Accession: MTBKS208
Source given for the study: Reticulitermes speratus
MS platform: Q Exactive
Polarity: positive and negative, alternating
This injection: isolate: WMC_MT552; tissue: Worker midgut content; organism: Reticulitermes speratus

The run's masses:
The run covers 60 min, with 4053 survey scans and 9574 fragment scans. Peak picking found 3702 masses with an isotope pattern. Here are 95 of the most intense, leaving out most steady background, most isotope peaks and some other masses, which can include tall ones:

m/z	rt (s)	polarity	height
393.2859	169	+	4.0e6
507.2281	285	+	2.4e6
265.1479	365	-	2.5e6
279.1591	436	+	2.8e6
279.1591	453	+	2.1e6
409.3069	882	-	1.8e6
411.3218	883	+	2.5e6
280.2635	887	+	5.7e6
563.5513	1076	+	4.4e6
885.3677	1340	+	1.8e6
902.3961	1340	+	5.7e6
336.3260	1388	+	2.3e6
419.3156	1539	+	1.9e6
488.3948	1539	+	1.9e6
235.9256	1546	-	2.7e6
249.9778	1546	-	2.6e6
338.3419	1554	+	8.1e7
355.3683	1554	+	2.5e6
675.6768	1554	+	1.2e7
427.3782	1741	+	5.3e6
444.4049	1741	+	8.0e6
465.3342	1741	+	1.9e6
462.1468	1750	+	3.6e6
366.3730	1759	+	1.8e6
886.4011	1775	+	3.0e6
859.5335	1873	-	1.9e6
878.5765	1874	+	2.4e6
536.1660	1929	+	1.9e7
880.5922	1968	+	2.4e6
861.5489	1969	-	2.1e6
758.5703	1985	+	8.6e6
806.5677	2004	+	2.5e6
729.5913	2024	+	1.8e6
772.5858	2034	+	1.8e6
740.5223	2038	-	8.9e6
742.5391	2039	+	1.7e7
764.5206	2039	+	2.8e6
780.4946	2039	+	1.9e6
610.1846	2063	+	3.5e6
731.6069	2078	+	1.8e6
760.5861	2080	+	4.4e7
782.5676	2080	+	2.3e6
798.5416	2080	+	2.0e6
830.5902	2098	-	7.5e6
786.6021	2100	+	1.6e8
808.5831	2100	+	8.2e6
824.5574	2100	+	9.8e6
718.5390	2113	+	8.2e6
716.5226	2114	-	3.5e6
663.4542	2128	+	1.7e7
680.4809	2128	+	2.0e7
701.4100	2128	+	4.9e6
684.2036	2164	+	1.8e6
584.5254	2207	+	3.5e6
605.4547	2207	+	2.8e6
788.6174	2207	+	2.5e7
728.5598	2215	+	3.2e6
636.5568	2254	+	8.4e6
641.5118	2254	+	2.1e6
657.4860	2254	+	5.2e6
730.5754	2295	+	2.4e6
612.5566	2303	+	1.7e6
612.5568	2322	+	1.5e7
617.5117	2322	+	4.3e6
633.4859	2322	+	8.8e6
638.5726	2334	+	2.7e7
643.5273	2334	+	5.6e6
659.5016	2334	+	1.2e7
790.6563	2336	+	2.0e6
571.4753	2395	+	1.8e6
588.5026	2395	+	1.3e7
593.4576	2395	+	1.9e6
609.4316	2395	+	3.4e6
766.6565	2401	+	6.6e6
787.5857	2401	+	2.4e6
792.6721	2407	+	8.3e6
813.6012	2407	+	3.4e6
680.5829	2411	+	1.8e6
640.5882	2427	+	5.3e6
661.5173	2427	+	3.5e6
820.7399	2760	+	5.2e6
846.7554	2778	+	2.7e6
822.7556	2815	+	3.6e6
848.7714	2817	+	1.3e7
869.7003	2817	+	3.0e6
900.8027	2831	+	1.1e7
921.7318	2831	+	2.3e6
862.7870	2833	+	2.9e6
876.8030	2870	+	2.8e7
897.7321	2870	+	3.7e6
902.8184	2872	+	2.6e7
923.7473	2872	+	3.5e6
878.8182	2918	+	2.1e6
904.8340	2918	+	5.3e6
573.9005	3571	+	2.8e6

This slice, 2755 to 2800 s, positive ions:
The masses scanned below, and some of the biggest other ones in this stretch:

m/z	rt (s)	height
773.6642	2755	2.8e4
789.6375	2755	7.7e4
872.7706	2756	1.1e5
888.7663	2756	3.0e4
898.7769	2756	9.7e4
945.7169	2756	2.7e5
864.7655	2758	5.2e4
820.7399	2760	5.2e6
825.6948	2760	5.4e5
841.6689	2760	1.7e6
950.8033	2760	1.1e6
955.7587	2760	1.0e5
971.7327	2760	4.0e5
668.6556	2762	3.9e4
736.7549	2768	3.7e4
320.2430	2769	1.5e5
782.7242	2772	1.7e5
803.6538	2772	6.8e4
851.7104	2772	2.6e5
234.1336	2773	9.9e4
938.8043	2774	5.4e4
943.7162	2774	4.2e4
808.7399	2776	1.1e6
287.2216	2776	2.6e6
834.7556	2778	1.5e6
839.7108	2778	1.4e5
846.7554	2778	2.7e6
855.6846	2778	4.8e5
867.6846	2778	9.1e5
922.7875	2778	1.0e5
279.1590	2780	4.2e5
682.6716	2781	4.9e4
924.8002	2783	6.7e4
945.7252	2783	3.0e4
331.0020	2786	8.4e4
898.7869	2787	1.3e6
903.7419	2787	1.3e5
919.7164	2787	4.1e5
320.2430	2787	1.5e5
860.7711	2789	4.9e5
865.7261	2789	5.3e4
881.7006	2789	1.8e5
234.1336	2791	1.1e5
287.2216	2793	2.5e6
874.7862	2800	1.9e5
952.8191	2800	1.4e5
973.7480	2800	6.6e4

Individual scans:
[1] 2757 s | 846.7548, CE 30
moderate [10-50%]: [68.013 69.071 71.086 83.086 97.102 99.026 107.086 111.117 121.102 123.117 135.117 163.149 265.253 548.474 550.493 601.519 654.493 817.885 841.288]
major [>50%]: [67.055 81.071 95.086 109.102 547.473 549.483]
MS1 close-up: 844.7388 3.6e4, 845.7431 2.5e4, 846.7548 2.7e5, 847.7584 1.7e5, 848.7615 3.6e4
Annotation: Tentative composition C53H100NO6+.
Annotated peaks: m/z 67.055 C5H7+; m/z 69.071 C5H9+; m/z 71.086 C5H11+; m/z 81.071 C6H9+; m/z 83.086 C6H11+; m/z 95.086 C7H11+; m/z 97.102 C7H13+; m/z 107.086 C8H11+; m/z 109.102 C8H13+; m/z 111.117 C8H15+; m/z 121.102 C9H13+; m/z 123.117 C9H15+; m/z 135.117 C10H15+; m/z 163.149 C12H19+; m/z 265.253 C18H33O+; m/z 547.473 C35H63O4+

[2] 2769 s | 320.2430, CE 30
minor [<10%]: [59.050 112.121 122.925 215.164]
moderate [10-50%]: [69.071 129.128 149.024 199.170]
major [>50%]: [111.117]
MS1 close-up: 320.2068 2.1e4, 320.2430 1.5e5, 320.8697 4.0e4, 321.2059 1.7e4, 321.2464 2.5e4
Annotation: Ion C16H34NO5+, likely [M+NH4]+ of C16H30O5; structure open. Confidence 0.95.
Annotated peaks: m/z 69.071 C5H9+; m/z 111.117 C8H15+; m/z 129.128 C8H17O+; m/z 199.170 C12H23O2+

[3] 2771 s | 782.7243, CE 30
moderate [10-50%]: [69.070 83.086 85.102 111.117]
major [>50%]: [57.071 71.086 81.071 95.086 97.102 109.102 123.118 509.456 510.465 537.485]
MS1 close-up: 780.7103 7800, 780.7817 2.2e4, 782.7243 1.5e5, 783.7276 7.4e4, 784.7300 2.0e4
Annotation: Tentative composition C48H96NO6+.
Annotated peaks: m/z 57.071 C4H9+; m/z 69.070 C5H9+; m/z 71.086 C5H11+; m/z 81.071 C6H9+; m/z 83.086 C6H11+; m/z 85.102 C6H13+; m/z 95.086 C7H11+; m/z 97.102 C7H13+; m/z 109.102 C8H13+; m/z 111.117 C8H15+; m/z 123.118 C9H15+

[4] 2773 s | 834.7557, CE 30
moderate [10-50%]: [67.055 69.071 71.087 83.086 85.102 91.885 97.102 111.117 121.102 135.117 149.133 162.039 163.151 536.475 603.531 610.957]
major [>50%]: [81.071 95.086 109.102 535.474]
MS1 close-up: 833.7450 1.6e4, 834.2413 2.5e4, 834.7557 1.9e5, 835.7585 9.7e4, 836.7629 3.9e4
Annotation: Ion C52H100NO6+, likely [M+NH4]+ of C52H96O6; structure open. Confidence 0.94. Class: Glycerolipids.
Annotated peaks: m/z 69.071 C5H9+; m/z 71.087 C5H11+; m/z 81.071 C6H9+; m/z 83.086 C6H11+; m/z 85.102 C6H13+; m/z 95.086 C7H11+; m/z 97.102 C7H13+; m/z 109.102 C8H13+; m/z 111.117 C8H15+; m/z 121.102 C9H13+; m/z 135.117 C10H15+; m/z 149.133 C11H17+; m/z 162.039 C5H8NO5+; m/z 535.474 C34H63O4+

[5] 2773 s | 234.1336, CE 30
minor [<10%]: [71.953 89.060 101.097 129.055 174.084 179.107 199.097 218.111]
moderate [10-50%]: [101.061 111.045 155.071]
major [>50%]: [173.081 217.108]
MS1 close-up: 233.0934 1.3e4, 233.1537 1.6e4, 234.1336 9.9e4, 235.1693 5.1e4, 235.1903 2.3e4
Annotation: The ion is C10H20NO5+. Confidence 1.00.
Annotated peaks: m/z 89.060 C4H9O2+; m/z 101.061 C5H9O2+; m/z 111.045 C6H7O2+; m/z 129.055 C6H9O3+; m/z 155.071 C8H11O3+; m/z 173.081 C8H13O4+ loss of C2H7NO; m/z 199.097 C10H15O4+ loss of H2O + NH3; m/z 217.108 C10H17O5+ loss of NH3

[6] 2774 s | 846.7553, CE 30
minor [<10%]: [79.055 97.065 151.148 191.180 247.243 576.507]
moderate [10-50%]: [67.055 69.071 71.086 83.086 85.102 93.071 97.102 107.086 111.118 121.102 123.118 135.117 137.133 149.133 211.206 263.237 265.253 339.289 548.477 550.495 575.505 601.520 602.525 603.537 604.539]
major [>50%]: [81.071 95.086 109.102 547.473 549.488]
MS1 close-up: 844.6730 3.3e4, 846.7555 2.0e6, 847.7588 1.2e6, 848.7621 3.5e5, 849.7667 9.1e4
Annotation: [M+NH4]+ of TG 50:3, C53H96O6 (rule-based lipid annotation).
Annotated peaks: m/z 67.055 C5H7+; m/z 69.071 C5H9+; m/z 71.086 C5H11+; m/z 79.055 C6H7+; m/z 81.071 C6H9+; m/z 83.086 C6H11+; m/z 85.102 C6H13+; m/z 93.071 C7H9+; m/z 95.086 C7H11+; m/z 97.065 C6H9O+; m/z 97.102 C7H13+; m/z 107.086 C8H11+; m/z 109.102 C8H13+; m/z 111.118 C8H15+; m/z 121.102 C9H13+; m/z 123.118 C9H15+; m/z 135.117 C10H15+; m/z 137.133 C10H17+; m/z 149.133 C11H17+; m/z 151.148 C11H19+; m/z 191.180 C14H23+; m/z 211.206 C14H27O+; m/z 247.243 C18H31+; m/z 263.237 C18H31O+; m/z 265.253 C18H33O+; m/z 339.289 C21H39O3+; m/z 547.473 C35H63O4+; m/z 549.488 C35H65O4+; m/z 575.505 C37H67O4+; m/z 601.520 C39H69O4+; m/z 603.537 C39H71O4+

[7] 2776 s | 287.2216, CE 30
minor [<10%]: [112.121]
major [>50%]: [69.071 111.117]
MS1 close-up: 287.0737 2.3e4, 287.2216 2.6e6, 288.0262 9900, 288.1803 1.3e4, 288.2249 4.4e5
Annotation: [M+H]+ of 2,2,4-Trimethyl-1,3-pentadienol diisobutyrate (C16H30O4); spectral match. CC(C)C(=O)OCC(C)(C)C(OC(=O)C(C)C)C(C)C.
Annotated peaks: m/z 69.071 C5H9+; m/z 111.117 C8H15+

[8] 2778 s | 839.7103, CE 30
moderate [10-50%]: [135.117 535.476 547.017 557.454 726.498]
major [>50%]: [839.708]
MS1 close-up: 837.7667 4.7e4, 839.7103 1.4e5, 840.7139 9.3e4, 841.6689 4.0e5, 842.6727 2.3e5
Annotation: Elutes with scan 4, and the two masses fit one molecule, C52H96O6, as [M+NH4]+ there and [M+Na]+ here. The ion is then C52H96NaO6+.

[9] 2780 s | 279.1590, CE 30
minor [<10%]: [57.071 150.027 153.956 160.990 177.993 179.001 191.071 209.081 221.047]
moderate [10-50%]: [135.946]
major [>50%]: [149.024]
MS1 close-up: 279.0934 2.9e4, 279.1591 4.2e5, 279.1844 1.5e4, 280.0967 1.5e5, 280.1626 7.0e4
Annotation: Ion C16H23O4+, likely [M+H]+ of C16H22O4; structure open. Confidence 1.00. Class: Benzene and substituted derivatives.
Annotated peaks: m/z 57.071 C4H9+; m/z 149.024 C8H5O3+; m/z 191.071 C11H11O3+ loss of C5H12O; m/z 209.081 C11H13O4+ loss of C5H10

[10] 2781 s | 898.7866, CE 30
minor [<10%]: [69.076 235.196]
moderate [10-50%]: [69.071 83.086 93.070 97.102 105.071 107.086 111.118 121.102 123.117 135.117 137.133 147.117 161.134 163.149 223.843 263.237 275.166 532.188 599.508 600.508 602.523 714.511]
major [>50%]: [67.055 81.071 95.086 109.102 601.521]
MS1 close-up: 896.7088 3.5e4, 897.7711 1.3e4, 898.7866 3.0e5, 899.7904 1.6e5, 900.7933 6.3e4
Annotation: Level 3: TG 54:5 | C57H100O6 | [M+NH4]+.
Annotated peaks: m/z 67.055 C5H7+; m/z 69.071 C5H9+; m/z 81.071 C6H9+; m/z 83.086 C6H11+; m/z 93.070 C7H9+; m/z 95.086 C7H11+; m/z 97.102 C7H13+; m/z 105.071 C8H9+; m/z 107.086 C8H11+; m/z 109.102 C8H13+; m/z 111.118 C8H15+; m/z 121.102 C9H13+; m/z 123.117 C9H15+; m/z 135.117 C10H15+; m/z 137.133 C10H17+; m/z 147.117 C11H15+; m/z 161.134 C12H17+; m/z 163.149 C12H19+; m/z 263.237 C18H31O+; m/z 601.521 C39H69O4+

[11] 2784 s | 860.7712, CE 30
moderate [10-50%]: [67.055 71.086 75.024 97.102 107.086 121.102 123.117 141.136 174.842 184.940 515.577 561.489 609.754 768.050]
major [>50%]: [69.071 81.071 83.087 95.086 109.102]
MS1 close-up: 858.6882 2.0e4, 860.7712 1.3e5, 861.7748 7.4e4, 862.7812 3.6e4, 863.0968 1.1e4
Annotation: Ion C54H102NO6+, likely [M+NH4]+ of C54H98O6; structure open. Confidence 1.00. Class: Glycerolipids.
Annotated peaks: m/z 67.055 C5H7+; m/z 69.071 C5H9+; m/z 71.086 C5H11+; m/z 81.071 C6H9+; m/z 83.087 C6H11+; m/z 95.086 C7H11+; m/z 97.102 C7H13+; m/z 107.086 C8H11+; m/z 109.102 C8H13+; m/z 121.102 C9H13+; m/z 123.117 C9H15+; m/z 561.489 C36H65O4+

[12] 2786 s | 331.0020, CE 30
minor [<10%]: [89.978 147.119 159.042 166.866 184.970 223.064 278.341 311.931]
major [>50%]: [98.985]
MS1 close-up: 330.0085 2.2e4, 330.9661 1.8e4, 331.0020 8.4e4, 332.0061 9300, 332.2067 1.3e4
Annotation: Reads as inorganic or metal-containing ion. Confidence 0.65.

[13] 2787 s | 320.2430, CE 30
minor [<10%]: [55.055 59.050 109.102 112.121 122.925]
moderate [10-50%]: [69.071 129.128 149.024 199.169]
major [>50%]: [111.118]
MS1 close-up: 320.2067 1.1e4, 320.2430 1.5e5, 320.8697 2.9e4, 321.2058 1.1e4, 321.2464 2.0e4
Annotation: Ion C16H34NO5+, likely [M+NH4]+ of C16H30O5; structure open. Confidence 0.95.
Annotated peaks: m/z 69.071 C5H9+; m/z 109.102 C8H13+; m/z 111.118 C8H15+; m/z 129.128 C8H17O+; m/z 199.169 C12H23O2+

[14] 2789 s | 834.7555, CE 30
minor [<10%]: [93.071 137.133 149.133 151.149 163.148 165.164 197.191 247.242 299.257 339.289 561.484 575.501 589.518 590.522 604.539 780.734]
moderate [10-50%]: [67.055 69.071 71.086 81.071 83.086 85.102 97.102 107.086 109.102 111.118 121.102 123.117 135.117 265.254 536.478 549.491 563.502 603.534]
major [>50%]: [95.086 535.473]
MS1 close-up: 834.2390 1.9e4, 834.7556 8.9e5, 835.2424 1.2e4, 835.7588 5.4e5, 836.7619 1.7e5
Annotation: Lipid: TG 49:2 (C52H96O6, [M+NH4]+).
Annotated peaks: m/z 67.055 C5H7+; m/z 69.071 C5H9+; m/z 71.086 C5H11+; m/z 81.071 C6H9+; m/z 83.086 C6H11+; m/z 85.102 C6H13+; m/z 93.071 C7H9+; m/z 95.086 C7H11+; m/z 97.102 C7H13+; m/z 107.086 C8H11+; m/z 109.102 C8H13+; m/z 111.118 C8H15+; m/z 121.102 C9H13+; m/z 123.117 C9H15+; m/z 135.117 C10H15+; m/z 137.133 C10H17+; m/z 149.133 C11H17+; m/z 151.149 C11H19+; m/z 163.148 C12H19+; m/z 165.164 C12H21+; m/z 197.191 C13H25O+; m/z 247.242 C18H31+; m/z 265.254 C18H33O+; m/z 535.473 C34H63O4+; m/z 549.491 C35H65O4+

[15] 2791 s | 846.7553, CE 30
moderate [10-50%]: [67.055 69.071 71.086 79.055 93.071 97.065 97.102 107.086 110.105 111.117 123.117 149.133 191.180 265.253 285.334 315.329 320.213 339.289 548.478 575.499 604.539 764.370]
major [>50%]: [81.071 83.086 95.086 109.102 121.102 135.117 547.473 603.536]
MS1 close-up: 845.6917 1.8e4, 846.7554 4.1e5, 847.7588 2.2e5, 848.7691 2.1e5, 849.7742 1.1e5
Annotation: Lipid: TG 50:3 (C53H96O6, [M+NH4]+). Sum composition; the individual chains are not resolved.
Annotated peaks: m/z 67.055 C5H7+; m/z 69.071 C5H9+; m/z 71.086 C5H11+; m/z 79.055 C6H7+; m/z 81.071 C6H9+; m/z 83.086 C6H11+; m/z 93.071 C7H9+; m/z 95.086 C7H11+; m/z 97.065 C6H9O+; m/z 97.102 C7H13+; m/z 107.086 C8H11+; m/z 109.102 C8H13+; m/z 111.117 C8H15+; m/z 121.102 C9H13+; m/z 123.117 C9H15+; m/z 135.117 C10H15+; m/z 149.133 C11H17+; m/z 191.180 C14H23+; m/z 265.253 C18H33O+; m/z 547.473 C35H63O4+; m/z 603.536 C39H71O4+

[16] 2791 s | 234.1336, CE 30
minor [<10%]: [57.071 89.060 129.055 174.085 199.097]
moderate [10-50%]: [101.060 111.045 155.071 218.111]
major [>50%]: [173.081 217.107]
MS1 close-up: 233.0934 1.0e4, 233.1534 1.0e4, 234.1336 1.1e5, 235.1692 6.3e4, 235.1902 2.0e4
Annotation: The ion is C10H20NO5+. Confidence 1.00.
Annotated peaks: m/z 101.060 C5H9O2+; m/z 111.045 C6H7O2+; m/z 129.055 C6H9O3+; m/z 155.071 C8H11O3+; m/z 173.081 C8H13O4+ loss of C2H7NO; m/z 199.097 C10H15O4+ loss of H2O + NH3; m/z 217.107 C10H17O5+ loss of NH3

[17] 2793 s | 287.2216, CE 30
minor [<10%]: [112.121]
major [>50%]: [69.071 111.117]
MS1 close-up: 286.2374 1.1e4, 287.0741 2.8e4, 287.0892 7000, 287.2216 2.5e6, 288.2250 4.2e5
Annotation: [M+H]+, C16H30O4, C(=O)(OC(C(C)C)C(C)(C)COC(=O)C(C)C)C(C)C, 2,2,4-Trimethyl-1,3-pentadienol diisobutyrate [level 2].
Annotated peaks: m/z 69.071 C5H9+; m/z 111.117 C8H15+

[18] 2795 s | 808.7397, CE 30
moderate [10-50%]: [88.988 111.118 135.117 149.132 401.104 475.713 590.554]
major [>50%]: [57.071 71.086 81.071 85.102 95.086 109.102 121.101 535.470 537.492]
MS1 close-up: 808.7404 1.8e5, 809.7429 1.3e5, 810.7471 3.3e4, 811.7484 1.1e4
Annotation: The ion is C50H98NO6+. Confidence 0.90. Class: Glycerolipids.
Annotated peaks: m/z 57.071 C4H9+; m/z 71.086 C5H11+; m/z 81.071 C6H9+; m/z 85.102 C6H13+; m/z 88.988 C2HO4+; m/z 95.086 C7H11+; m/z 109.102 C8H13+; m/z 111.118 C8H15+; m/z 121.101 C9H13+; m/z 135.117 C10H15+; m/z 149.132 C11H17+; m/z 590.554 C38H72NO3+

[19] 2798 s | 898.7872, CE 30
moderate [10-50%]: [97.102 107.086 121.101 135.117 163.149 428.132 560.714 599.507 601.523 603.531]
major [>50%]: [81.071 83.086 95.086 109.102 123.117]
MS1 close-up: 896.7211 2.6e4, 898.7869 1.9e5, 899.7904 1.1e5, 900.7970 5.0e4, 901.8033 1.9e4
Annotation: Lipid: TG 54:5 (C57H100O6, [M+NH4]+).
Annotated peaks: m/z 81.071 C6H9+; m/z 83.086 C6H11+; m/z 95.086 C7H11+; m/z 97.102 C7H13+; m/z 107.086 C8H11+; m/z 109.102 C8H13+; m/z 121.101 C9H13+; m/z 123.117 C9H15+; m/z 135.117 C10H15+; m/z 163.149 C12H19+; m/z 599.507 C39H67O4+

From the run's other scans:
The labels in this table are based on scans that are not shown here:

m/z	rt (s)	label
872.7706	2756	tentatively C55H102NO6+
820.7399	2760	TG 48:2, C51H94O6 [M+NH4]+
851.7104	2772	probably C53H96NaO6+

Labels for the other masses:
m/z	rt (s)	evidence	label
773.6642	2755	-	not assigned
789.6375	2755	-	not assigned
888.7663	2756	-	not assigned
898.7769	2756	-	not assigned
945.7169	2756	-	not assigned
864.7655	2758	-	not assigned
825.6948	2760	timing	probably [M+Na]+ of the molecule that gives 820.7399 (TG 48:2)
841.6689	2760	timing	probably [M+K]+ of the molecule that gives 820.7399 (TG 48:2)
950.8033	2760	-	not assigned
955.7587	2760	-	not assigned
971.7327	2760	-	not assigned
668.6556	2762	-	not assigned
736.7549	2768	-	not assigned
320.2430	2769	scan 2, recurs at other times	probably C16H30O5 [M+NH4]+ (perhaps background, or a peak's tail)
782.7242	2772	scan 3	tentatively C48H96NO6+
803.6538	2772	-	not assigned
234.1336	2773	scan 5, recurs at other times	C10H20NO5+ (perhaps background, or a peak's tail)
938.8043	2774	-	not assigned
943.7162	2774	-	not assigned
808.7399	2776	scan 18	C50H98NO6+
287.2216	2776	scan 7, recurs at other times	putatively 2,2,4-Trimethyl-1,3-pentadienol diisobutyrate, C16H30O4 [M+H]+, usually a lab contaminant (perhaps background, or a peak's tail)
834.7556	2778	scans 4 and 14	TG 49:2, C52H96O6 [M+NH4]+
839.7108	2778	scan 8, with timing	probably [M+Na]+ of the molecule that gives 834.7556 (TG 49:2)
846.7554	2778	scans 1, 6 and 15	TG 50:3, C53H96O6 [M+NH4]+
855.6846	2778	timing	probably [M+K]+ of the molecule that gives 834.7556 (TG 49:2)
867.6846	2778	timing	probably [M+K]+ of the molecule that gives 846.7554 (TG 50:3)
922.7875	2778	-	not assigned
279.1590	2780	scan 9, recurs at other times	probably C16H22O4 [M+H]+ (perhaps background, or a peak's tail)
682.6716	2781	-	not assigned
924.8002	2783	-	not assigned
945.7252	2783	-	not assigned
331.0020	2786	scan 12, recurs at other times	probably an inorganic or metal-containing ion (perhaps background, or a peak's tail)
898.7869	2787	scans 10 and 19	TG 54:5, C57H100O6 [M+NH4]+
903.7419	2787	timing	probably [M+Na]+ of the molecule that gives 898.7869 (TG 54:5)
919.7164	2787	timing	probably [M+K]+ of the molecule that gives 898.7869 (TG 54:5)
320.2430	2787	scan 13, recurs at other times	probably C16H30O5 [M+NH4]+ (perhaps background, or a peak's tail)
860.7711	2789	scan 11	probably C54H98O6 [M+NH4]+
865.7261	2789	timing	probably [M+Na]+ of the molecule that gives 860.7711 (C54H98O6)
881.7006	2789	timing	probably [M+K]+ of the molecule that gives 860.7711 (C54H98O6)
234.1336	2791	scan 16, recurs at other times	C10H20NO5+ (perhaps background, or a peak's tail)
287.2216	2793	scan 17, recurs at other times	putatively 2,2,4-Trimethyl-1,3-pentadienol diisobutyrate, C16H30O4 [M+H]+, usually a lab contaminant (perhaps background, or a peak's tail)
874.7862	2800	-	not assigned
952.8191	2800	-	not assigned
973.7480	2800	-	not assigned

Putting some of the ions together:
- At 2760 s, 3 masses probably come from one molecule, TG 48:2 (C51H94O6): 820.7399 [M+NH4]+, 825.6948 [M+Na]+ and 841.6689 [M+K]+.
- At 2778 s, 2 masses probably come from one molecule, TG 50:3 (C53H96O6): 846.7554 [M+NH4]+ and 867.6846 [M+K]+.
- At 2778 s, 3 masses probably come from one molecule, TG 49:2 (C52H96O6): 834.7556 [M+NH4]+, 839.7108 [M+Na]+ and 855.6846 [M+K]+.
- At 2787 s, 3 masses probably come from one molecule, TG 54:5 (C57H100O6): 898.7869 [M+NH4]+, 903.7419 [M+Na]+ and 919.7164 [M+K]+.
- At 2789 s, 3 masses probably come from one molecule, C54H98O6: 860.7711 [M+NH4]+, 865.7261 [M+Na]+ and 881.7006 [M+K]+.